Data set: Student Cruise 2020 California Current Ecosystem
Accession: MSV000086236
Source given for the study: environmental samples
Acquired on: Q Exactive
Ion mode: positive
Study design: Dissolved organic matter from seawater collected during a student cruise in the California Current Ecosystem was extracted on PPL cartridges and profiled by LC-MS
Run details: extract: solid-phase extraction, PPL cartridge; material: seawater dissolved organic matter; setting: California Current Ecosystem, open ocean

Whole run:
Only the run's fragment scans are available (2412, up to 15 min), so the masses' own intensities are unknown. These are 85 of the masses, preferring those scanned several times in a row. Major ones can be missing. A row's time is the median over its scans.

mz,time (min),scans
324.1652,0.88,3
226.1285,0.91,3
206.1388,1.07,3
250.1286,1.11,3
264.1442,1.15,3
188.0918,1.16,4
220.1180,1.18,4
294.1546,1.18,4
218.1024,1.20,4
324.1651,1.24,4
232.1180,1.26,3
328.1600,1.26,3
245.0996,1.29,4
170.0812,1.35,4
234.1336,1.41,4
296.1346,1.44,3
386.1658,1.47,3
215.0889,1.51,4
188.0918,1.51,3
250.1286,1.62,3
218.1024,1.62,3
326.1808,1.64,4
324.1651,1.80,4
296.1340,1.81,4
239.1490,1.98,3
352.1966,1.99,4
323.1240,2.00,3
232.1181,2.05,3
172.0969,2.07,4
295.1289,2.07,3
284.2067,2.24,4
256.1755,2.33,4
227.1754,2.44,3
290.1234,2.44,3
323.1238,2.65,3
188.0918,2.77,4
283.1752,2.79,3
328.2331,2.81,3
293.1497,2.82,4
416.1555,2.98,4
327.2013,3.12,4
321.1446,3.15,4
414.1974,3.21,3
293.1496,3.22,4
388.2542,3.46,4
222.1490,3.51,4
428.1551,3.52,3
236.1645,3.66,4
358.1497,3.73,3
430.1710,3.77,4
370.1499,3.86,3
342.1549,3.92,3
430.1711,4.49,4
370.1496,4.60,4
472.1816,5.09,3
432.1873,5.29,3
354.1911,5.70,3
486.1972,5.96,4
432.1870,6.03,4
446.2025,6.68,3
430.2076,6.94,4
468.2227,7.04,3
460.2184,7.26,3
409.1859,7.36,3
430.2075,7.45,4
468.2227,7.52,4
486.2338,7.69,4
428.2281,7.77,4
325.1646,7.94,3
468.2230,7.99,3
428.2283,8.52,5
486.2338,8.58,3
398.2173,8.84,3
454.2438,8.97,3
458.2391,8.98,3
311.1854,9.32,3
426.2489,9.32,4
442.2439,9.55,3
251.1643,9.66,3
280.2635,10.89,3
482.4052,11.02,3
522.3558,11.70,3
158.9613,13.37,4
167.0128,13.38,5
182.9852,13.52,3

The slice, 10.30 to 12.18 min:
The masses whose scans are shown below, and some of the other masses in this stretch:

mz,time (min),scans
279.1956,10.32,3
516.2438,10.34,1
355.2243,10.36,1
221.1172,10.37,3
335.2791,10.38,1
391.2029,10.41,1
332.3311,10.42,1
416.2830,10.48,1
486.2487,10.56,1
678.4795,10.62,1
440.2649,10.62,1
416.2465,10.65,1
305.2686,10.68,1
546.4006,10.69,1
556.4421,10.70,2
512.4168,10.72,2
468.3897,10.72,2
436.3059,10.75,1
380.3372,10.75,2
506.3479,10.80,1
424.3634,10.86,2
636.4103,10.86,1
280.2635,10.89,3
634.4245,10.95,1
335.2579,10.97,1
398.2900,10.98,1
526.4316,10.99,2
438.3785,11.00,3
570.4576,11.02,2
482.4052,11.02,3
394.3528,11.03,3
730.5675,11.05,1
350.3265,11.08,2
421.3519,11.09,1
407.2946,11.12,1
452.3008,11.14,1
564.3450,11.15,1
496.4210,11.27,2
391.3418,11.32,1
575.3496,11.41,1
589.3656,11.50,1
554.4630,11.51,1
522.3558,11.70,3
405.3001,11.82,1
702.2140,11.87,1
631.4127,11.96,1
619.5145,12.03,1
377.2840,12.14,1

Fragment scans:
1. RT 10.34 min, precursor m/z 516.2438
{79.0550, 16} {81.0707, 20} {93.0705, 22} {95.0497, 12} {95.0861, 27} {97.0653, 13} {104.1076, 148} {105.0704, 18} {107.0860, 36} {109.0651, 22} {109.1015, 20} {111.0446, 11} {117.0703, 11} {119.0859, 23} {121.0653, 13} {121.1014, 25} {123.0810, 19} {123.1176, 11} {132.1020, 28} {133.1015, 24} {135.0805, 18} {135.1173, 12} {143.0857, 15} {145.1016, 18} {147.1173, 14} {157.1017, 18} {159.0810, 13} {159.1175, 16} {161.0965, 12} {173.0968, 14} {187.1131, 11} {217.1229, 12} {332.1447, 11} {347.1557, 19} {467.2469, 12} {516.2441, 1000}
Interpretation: Formula candidates: C24H38NO11+ 0.87. Assuming C24H38NO11+: peaks explained: 347.1557 C12H27O11+, 217.1229 C14H17O2+, 187.1131 C13H15O+, 173.0968 C12H13O+, 161.0965 C11H13O+, 159.1175 C12H15+, 159.0810 C11H11O+, 157.1017 C12H13+, 147.1173 C11H15+, 145.1016 C11H13+, 143.0857 C11H11+, 135.1173 C10H15+, 135.0805 C9H11O+, 133.1015 C10H13+, 123.1176 C9H15+, 123.0810 C8H11O+, 121.1014 C9H13+, 121.0653 C8H9O+, 119.0859 C9H11+, 117.0703 C9H9+, 111.0446 C6H7O2+, 109.1015 C8H13+, 109.0651 C7H9O+, 107.0860 C8H11+, 105.0704 C8H9+, 97.0653 C6H9O+, 95.0861 C7H11+, 95.0497 C6H7O+, 93.0705 C7H9+, 81.0707 C6H9+, 79.0550 C6H7+. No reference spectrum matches.

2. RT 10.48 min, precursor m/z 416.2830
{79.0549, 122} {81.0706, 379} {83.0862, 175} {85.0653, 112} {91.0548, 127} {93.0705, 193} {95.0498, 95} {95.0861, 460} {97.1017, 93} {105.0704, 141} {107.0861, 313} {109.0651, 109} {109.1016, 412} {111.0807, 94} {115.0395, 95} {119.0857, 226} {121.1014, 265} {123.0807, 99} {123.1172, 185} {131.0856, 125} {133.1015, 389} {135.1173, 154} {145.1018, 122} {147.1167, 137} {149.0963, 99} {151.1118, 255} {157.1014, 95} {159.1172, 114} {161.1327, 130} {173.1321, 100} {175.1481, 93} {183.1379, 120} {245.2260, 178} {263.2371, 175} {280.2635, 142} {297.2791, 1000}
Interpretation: Ion C22H42NO4S+, likely [M+H]+ of C22H41NO4S; structure open.
Assigned peaks: 79.0549 C6H7+; 81.0706 C6H9+; 83.0862 C6H11+; 85.0653 C5H9O+; 91.0548 C7H7+; 93.0705 C7H9+; 95.0498 C6H7O+; 95.0861 C7H11+; 97.1017 C7H13+; 105.0704 C8H9+; 107.0861 C8H11+; 109.0651 C7H9O+; 109.1016 C8H13+; 111.0807 C7H11O+; 115.0395 C5H7O3+; 119.0857 C9H11+; 121.1014 C9H13+; 123.0807 C8H11O+; 123.1172 C9H15+; 131.0856 C10H11+; 133.1015 C10H13+; 135.1173 C10H15+; 145.1018 C11H13+; 147.1167 C11H15+; 149.0963 C10H13O+; 151.1118 C10H15O+; 157.1014 C12H13+; 159.1172 C12H15+; 161.1327 C12H17+; 173.1321 C13H17+; 175.1481 C13H19+; 183.1379 C11H19O2+; 263.2371 C18H31O+; 280.2635 C18H34NO+; 297.2791 C19H37O2+

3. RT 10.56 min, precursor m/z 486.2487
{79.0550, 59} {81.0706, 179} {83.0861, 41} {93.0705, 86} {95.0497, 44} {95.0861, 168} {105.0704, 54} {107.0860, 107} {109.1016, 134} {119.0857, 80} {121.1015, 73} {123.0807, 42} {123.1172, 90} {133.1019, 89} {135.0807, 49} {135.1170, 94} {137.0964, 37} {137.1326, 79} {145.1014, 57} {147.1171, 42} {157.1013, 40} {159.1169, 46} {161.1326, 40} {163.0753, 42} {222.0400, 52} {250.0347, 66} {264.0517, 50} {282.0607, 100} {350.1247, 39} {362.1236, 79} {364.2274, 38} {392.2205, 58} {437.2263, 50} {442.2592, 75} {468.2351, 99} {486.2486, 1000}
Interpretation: The ion is best explained as C27H36NO7+.
Assigned peaks: 79.0550 C6H7+; 81.0706 C6H9+; 83.0861 C6H11+; 93.0705 C7H9+; 95.0497 C6H7O+; 95.0861 C7H11+; 105.0704 C8H9+; 107.0860 C8H11+; 109.1016 C8H13+; 119.0857 C9H11+; 121.1015 C9H13+; 123.0807 C8H11O+; 123.1172 C9H15+; 133.1019 C10H13+; 135.0807 C9H11O+; 135.1170 C10H15+; 137.0964 C9H13O+; 137.1326 C10H17+; 145.1014 C11H13+; 147.1171 C11H15+; 157.1013 C12H13+; 159.1169 C12H15+; 161.1326 C12H17+; 163.0753 C10H11O2+; 222.0400 C10H8NO5+; 250.0347 C11H8NO6+; 264.0517 C12H10NO6+; 282.0607 C12H12NO7+; 350.1247 C17H20NO7+; 362.1236 C18H20NO7+; 364.2274 C24H30NO2+; 392.2205 C22H32O6+•; 442.2592 C26H36NO5+ loss of CO2; 486.2486 C27H36NO7+ (precursor)

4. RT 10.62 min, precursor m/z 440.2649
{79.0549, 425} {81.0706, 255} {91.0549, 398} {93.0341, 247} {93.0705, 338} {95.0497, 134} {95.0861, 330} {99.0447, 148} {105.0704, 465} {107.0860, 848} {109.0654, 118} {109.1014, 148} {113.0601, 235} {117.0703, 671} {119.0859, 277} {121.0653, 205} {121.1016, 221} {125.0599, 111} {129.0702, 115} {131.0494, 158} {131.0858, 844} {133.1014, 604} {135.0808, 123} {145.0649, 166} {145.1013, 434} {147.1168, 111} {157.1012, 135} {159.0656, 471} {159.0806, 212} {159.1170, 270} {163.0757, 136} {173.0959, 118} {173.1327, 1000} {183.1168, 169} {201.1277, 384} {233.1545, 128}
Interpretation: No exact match. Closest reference: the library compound, CC1CCC2(C)C(CC(O)C(O)C23CO3)C1(C)CCC1=CC(O)OC1=O ([M+NH4]+ 384.2381), shifted by +56.0262 (+C3H4O). That gives C23H34O7 ([M+NH4]+). The link is tentative.
Assigned peaks: 79.0549 C6H7+; 81.0706 C6H9+; 91.0549 C7H7+; 93.0705 C7H9+; 95.0497 C6H7O+; 95.0861 C7H11+; 99.0447 C5H7O2+; 105.0704 C8H9+; 107.0860 C8H11+; 109.0654 C7H9O+; 109.1014 C8H13+; 117.0703 C9H9+; 119.0859 C9H11+; 121.0653 C8H9O+; 121.1016 C9H13+; 129.0702 C10H9+; 131.0858 C10H11+; 133.1014 C10H13+; 135.0808 C9H11O+; 145.1013 C11H13+; 147.1168 C11H15+; 157.1012 C12H13+; 159.1170 C12H15+; 173.0959 C12H13O+; 173.1327 C13H17+; 183.1168 C14H15+; 201.1277 C14H17O+

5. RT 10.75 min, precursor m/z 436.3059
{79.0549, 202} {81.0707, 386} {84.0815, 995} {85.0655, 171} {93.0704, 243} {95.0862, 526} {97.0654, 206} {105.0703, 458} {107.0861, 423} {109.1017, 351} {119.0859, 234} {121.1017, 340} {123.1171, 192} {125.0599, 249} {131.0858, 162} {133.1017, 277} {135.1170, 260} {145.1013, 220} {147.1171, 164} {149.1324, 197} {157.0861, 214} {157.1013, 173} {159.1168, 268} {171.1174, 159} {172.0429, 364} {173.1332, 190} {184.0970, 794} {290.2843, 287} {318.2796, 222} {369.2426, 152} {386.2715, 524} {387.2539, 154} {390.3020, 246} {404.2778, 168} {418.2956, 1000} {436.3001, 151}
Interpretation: Ion formula C25H42NO5+; adduct and structure open.
Assigned peaks: 79.0549 C6H7+; 81.0707 C6H9+; 84.0815 C5H10N+; 85.0655 C5H9O+; 93.0704 C7H9+; 95.0862 C7H11+; 97.0654 C6H9O+; 105.0703 C8H9+; 107.0861 C8H11+; 109.1017 C8H13+; 119.0859 C9H11+; 121.1017 C9H13+; 123.1171 C9H15+; 125.0599 C7H9O2+; 131.0858 C10H11+; 133.1017 C10H13+; 135.1170 C10H15+; 145.1013 C11H13+; 147.1171 C11H15+; 149.1324 C11H17+; 157.0861 C8H13O3+; 157.1013 C12H13+; 159.1168 C12H15+; 171.1174 C13H15+; 173.1332 C13H17+; 184.0970 C9H14NO3+; 290.2843 C20H36N+; 318.2796 C21H36NO+; 369.2426 C24H33O3+; 387.2539 C24H35O4+; 390.3020 C24H40NO3+ loss of CH2O2; 418.2956 C25H40NO4+ loss of H2O

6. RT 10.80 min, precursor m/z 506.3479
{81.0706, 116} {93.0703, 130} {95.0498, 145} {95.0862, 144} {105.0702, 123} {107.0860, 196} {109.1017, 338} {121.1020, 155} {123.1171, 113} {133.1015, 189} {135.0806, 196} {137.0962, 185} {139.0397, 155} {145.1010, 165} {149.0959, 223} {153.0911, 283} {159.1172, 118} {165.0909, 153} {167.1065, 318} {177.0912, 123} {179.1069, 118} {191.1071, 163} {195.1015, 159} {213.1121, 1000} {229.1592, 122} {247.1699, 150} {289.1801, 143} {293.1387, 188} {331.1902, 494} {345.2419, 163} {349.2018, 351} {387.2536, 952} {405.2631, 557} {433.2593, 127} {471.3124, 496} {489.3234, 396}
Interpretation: Ion C29H48NO6+, likely [M+NH4]+ of C29H44O6; structure open.
Assigned peaks: 81.0706 C6H9+; 93.0703 C7H9+; 95.0498 C6H7O+; 95.0862 C7H11+; 105.0702 C8H9+; 107.0860 C8H11+; 109.1017 C8H13+; 121.1020 C9H13+; 123.1171 C9H15+; 133.1015 C10H13+; 135.0806 C9H11O+; 137.0962 C9H13O+; 139.0397 C7H7O3+; 145.1010 C11H13+; 149.0959 C10H13O+; 153.0911 C9H13O2+; 159.1172 C12H15+; 165.0909 C10H13O2+; 167.1065 C10H15O2+; 177.0912 C11H13O2+; 179.1069 C11H15O2+; 191.1071 C12H15O2+; 195.1015 C11H15O3+; 213.1121 C11H17O4+; 229.1592 C16H21O+; 247.1699 C16H23O2+; 289.1801 C18H25O3+; 293.1387 C16H21O5+; 349.2018 C20H29O5+; 387.2536 C24H35O4+; 433.2593 C25H37O6+ loss of C4H11N; 471.3124 C29H43O5+ loss of H2O + NH3; 489.3234 C29H45O6+ loss of NH3

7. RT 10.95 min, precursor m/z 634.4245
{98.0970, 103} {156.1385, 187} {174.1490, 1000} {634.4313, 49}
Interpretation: Small ions: 174.1490 C9H20NO2+, 156.1385 C9H18NO+, 98.0970 C6H12N+. No confident formula. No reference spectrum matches.

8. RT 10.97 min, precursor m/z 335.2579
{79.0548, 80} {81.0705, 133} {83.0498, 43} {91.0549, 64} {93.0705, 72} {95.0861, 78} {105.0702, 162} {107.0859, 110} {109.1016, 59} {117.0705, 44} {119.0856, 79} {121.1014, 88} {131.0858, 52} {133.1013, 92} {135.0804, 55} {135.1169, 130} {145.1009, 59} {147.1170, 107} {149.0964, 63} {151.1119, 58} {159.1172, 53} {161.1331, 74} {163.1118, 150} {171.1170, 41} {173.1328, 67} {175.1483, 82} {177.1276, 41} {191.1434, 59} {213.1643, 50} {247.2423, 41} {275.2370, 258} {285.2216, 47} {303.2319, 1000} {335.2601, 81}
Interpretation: Ion C21H35O3+, likely [M+H]+ of C21H34O3; structure open.
Assigned peaks: 79.0548 C6H7+; 81.0705 C6H9+; 83.0498 C5H7O+; 91.0549 C7H7+; 93.0705 C7H9+; 95.0861 C7H11+; 105.0702 C8H9+; 107.0859 C8H11+; 109.1016 C8H13+; 117.0705 C9H9+; 119.0856 C9H11+; 121.1014 C9H13+; 131.0858 C10H11+; 133.1013 C10H13+; 135.0804 C9H11O+; 135.1169 C10H15+; 145.1009 C11H13+; 147.1170 C11H15+; 149.0964 C10H13O+; 151.1119 C10H15O+; 159.1172 C12H15+; 161.1331 C12H17+; 163.1118 C11H15O+; 171.1170 C13H15+; 173.1328 C13H17+; 175.1483 C13H19+; 177.1276 C12H17O+; 191.1434 C13H19O+; 247.2423 C18H31+ loss of C3H4O3; 275.2370 C19H31O+ loss of C2H4O2; 285.2216 C20H29O+; 303.2319 C20H31O2+ loss of CH4O; 335.2601 C21H35O3+ (precursor)

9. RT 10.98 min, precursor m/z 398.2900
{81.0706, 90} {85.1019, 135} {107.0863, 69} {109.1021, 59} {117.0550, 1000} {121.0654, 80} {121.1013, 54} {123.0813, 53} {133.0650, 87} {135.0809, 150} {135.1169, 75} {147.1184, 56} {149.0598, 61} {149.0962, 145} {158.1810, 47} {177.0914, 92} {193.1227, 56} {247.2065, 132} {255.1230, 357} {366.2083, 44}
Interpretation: Ion C22H40NO5+, likely [M+NH4]+ of C22H36O5; structure open.
Assigned peaks: 81.0706 C6H9+; 85.1019 C6H13+; 107.0863 C8H11+; 109.1021 C8H13+; 117.0550 C5H9O3+; 121.0654 C8H9O+; 121.1013 C9H13+; 123.0813 C8H11O+; 133.0650 C9H9O+; 135.0809 C9H11O+; 135.1169 C10H15+; 149.0598 C9H9O2+; 149.0962 C10H13O+; 177.0914 C11H13O2+; 193.1227 C12H17O2+; 247.2065 C17H27O+; 255.1230 C13H19O5+

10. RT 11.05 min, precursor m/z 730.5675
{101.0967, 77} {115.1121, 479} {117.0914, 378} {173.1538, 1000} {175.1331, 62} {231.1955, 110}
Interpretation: Ion C37H80NO12+, likely [M+NH4]+ of C37H76O12; structure open. Class: Organooxygen compounds.
Assigned peaks: 101.0967 C6H13O+; 115.1121 C7H15O+; 117.0914 C6H13O2+; 173.1538 C10H21O2+; 175.1331 C9H19O3+; 231.1955 C13H27O3+
Ranked candidates for C37H76O12 [M+NH4]+: 38% CCCCOCC(C)OCC(C)OCC(C)OCC(C)OCC(C)OCC(C)OCC(C)OCC(C)OCC(C)OCC(C)OCC(C)O; 13% CCCCOC(C)COC(C)COC(C)COC(C)COC(C)COC(C)COC(C)COC(C)COC(C)COC(C)COC(C)CO; 3% CCCCOCCCOCCCOCCCOCCCOCCCOCCCOCCCOCCCOCCCOCCCOCCCO; 46% not listed

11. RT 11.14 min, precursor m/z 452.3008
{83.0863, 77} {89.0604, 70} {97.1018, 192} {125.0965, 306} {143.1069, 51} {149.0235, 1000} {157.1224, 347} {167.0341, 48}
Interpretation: Ion C25H42NO6+, likely [M+NH4]+ of C25H38O6; structure open.
Assigned peaks: 83.0863 C6H11+; 97.1018 C7H13+; 125.0965 C8H13O+; 143.1069 C8H15O2+; 149.0235 C8H5O3+; 157.1224 C9H17O2+; 167.0341 C8H7O4+

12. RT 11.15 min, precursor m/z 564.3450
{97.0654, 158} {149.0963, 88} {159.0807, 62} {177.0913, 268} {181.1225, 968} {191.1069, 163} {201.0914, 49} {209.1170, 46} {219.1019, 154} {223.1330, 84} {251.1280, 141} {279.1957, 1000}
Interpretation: Small ions: 149.0963 C10H13O+, 97.0654 C6H9O+. No confident formula. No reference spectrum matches.

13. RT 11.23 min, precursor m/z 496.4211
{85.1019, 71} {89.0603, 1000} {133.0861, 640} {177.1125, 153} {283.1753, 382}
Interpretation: Ion C26H58NO7+, likely [M+NH4]+ of C26H54O7; structure open. Class: Organooxygen compounds.
Assigned peaks: 85.1019 C6H13+; 283.1753 C12H27O7+

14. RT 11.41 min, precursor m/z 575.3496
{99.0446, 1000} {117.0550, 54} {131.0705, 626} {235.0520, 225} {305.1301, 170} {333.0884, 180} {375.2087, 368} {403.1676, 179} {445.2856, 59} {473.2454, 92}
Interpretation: Small ions: 131.0705 C6H11O3+, 117.0550 C5H9O3+, 99.0446 C5H7O2+. No confident formula. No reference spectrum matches.

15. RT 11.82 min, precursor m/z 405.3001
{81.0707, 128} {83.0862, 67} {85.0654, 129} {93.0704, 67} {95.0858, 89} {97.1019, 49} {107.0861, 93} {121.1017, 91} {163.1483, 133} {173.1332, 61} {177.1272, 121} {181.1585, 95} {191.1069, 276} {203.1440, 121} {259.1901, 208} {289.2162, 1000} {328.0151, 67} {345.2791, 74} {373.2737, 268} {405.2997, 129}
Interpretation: Ion C25H41O4+, likely [M+H]+ of C25H40O4; structure open.
Assigned peaks: 81.0707 C6H9+; 83.0862 C6H11+; 85.0654 C5H9O+; 93.0704 C7H9+; 95.0858 C7H11+; 97.1019 C7H13+; 107.0861 C8H11+; 121.1017 C9H13+; 163.1483 C12H19+; 173.1332 C13H17+; 177.1272 C12H17O+; 181.1585 C12H21O+; 191.1069 C12H15O2+; 203.1440 C14H19O+; 289.2162 C19H29O2+; 345.2791 C23H37O2+ loss of C2H4O2; 405.2997 C25H41O4+ (precursor)

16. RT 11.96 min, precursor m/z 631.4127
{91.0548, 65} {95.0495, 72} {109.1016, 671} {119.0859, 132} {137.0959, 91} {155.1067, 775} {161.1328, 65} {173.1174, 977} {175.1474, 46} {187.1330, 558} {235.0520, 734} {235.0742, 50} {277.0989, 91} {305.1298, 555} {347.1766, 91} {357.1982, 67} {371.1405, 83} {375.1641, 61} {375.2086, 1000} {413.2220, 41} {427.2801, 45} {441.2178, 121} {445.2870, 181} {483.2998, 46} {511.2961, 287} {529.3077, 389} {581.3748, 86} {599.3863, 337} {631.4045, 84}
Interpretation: Small ions: 173.1174 C9H17O3+, 161.1328 C12H17+, 155.1067 C9H15O2+, 119.0859 C9H11+, 109.1016 C8H13+, 95.0495 C6H7O+, 91.0548 C7H7+. No confident formula. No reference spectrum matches.

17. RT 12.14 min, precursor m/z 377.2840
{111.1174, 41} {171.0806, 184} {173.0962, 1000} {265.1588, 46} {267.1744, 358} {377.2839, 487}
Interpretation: Ion formula C27H37O+; adduct and structure open. Class: Steroids and steroid derivatives.
Assigned peaks: 111.1174 C8H15+; 171.0806 C12H11O+; 173.0962 C12H13O+; 265.1588 C19H21O+; 267.1744 C19H23O+; 377.2839 C27H37O+ (precursor)

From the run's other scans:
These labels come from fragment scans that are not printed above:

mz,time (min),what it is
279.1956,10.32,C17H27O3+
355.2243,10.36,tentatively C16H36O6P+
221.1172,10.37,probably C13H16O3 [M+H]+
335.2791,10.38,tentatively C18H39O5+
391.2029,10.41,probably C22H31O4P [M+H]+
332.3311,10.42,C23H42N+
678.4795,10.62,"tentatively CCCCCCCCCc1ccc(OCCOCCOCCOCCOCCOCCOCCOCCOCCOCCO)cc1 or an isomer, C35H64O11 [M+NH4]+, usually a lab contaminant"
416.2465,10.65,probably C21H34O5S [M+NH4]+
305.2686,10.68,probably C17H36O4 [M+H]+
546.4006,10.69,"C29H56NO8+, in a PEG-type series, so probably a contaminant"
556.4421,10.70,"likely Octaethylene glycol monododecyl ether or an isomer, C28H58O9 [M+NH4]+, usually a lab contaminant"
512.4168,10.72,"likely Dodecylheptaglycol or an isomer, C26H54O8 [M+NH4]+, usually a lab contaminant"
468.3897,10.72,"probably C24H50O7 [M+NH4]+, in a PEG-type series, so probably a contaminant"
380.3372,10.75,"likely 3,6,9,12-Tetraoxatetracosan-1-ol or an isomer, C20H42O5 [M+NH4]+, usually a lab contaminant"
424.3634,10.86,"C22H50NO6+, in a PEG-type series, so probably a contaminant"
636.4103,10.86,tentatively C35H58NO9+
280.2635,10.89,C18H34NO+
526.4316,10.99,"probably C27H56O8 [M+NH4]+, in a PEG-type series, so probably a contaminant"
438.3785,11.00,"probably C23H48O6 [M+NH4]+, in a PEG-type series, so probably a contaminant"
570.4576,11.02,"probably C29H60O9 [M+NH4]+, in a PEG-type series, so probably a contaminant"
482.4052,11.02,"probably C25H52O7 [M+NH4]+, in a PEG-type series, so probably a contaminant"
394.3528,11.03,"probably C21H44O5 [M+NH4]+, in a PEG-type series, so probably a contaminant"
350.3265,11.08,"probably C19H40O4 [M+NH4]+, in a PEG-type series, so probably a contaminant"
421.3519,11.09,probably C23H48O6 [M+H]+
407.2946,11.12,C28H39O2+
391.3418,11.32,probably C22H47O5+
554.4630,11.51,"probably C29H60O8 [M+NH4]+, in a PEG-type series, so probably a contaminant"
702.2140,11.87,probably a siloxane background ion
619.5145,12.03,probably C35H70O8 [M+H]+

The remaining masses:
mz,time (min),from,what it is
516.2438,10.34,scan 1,unlabelled
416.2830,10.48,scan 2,probably C22H41NO4S [M+H]+
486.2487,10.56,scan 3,C27H36NO7+
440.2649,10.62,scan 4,probably C23H34O7 [M+NH4]+
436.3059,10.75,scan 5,C25H42NO5+
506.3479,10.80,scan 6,probably C29H44O6 [M+NH4]+
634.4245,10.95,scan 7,unlabelled
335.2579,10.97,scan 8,probably C21H34O3 [M+H]+
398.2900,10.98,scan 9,probably C22H36O5 [M+NH4]+
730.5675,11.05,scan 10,probably C37H76O12 [M+NH4]+
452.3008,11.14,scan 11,probably C25H38O6 [M+NH4]+
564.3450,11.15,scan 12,unlabelled
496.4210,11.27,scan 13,"probably C26H54O7 [M+NH4]+, in a PEG-type series, so probably a contaminant"
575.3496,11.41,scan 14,unlabelled
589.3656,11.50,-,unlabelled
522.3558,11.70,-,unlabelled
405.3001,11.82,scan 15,probably C25H40O4 [M+H]+
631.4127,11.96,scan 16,unlabelled
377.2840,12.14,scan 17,C27H37O+